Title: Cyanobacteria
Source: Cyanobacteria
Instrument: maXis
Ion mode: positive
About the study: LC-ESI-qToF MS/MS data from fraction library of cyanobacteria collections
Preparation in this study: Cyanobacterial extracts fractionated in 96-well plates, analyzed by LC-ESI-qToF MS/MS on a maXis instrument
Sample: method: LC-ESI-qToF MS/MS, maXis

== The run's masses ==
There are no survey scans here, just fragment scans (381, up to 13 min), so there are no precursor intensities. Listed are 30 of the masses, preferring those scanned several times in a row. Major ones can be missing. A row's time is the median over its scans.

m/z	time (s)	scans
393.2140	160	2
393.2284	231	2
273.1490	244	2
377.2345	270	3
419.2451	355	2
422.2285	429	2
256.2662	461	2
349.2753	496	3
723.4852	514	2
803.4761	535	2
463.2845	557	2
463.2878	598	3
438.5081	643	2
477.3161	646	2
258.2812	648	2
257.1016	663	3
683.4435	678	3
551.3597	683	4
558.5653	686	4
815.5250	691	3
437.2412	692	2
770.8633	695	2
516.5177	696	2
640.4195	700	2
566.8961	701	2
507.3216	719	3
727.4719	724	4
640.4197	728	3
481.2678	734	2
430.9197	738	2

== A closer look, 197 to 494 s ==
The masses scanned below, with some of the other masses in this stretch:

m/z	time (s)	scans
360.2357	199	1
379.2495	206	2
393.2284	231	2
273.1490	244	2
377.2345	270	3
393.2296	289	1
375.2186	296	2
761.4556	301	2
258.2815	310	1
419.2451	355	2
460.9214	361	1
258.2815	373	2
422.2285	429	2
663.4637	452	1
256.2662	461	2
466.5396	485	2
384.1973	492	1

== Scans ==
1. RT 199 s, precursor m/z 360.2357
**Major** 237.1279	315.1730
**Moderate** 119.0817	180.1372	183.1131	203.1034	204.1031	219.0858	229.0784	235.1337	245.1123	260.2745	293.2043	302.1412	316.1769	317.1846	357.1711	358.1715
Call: Ion formula probably C18H34NO6+. Another ion of the same compound would help confirm this. Some main peaks are unassigned, so the spectrum may be mixed.

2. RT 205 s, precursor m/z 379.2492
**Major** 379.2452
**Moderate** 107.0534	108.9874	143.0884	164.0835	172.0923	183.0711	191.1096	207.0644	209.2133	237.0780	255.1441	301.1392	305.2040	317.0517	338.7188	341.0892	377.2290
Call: Ion formula probably C22H35O5+.

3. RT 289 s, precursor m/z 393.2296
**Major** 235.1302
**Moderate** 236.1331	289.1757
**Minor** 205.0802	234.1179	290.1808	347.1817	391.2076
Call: C20H34NaO6+; most likely C20H34O6 as [M+Na]+. No structure assigned. (p = 0.74).
Annotated peaks: 289.1757 C16H26NaO3+

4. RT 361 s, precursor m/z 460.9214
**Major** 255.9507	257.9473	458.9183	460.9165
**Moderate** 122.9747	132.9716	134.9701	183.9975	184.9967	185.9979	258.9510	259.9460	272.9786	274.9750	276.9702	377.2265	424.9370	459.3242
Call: Reads as inorganic or metal-containing ion. A better scan would help confirm this. (p = 0.75)

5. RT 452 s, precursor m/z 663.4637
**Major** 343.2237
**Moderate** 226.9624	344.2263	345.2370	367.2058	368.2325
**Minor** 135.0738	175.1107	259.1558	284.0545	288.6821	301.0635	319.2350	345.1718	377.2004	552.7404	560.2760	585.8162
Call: Ion formula probably C40H64NaO6+. (p = 0.59).
Annotated peaks: 259.1558 C13H23O5+ | 345.1718 C20H25O5+ | 345.2370 C20H34NaO3+ | 367.2058 C18H32NaO6+

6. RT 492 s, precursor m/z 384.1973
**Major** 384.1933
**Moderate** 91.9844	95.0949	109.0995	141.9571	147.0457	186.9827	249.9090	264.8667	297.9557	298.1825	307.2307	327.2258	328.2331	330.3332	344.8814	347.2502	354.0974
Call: Ion formula probably C24H27NNaO2+. A better scan would help confirm this.

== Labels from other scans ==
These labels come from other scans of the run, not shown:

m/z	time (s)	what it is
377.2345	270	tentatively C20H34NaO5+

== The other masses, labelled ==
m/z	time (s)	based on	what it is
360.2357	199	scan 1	tentatively C18H34NO6+ (the spectrum may be mixed)
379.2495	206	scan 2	tentatively C22H35O5+
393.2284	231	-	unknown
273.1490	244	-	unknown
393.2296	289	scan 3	probably C20H34O6 [M+Na]+
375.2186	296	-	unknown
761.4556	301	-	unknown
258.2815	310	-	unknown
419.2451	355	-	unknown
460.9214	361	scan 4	probably an inorganic or metal-containing ion
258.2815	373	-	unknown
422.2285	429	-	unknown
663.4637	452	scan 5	tentatively C40H64NaO6+
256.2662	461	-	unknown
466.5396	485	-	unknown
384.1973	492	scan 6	tentatively C24H27NNaO2+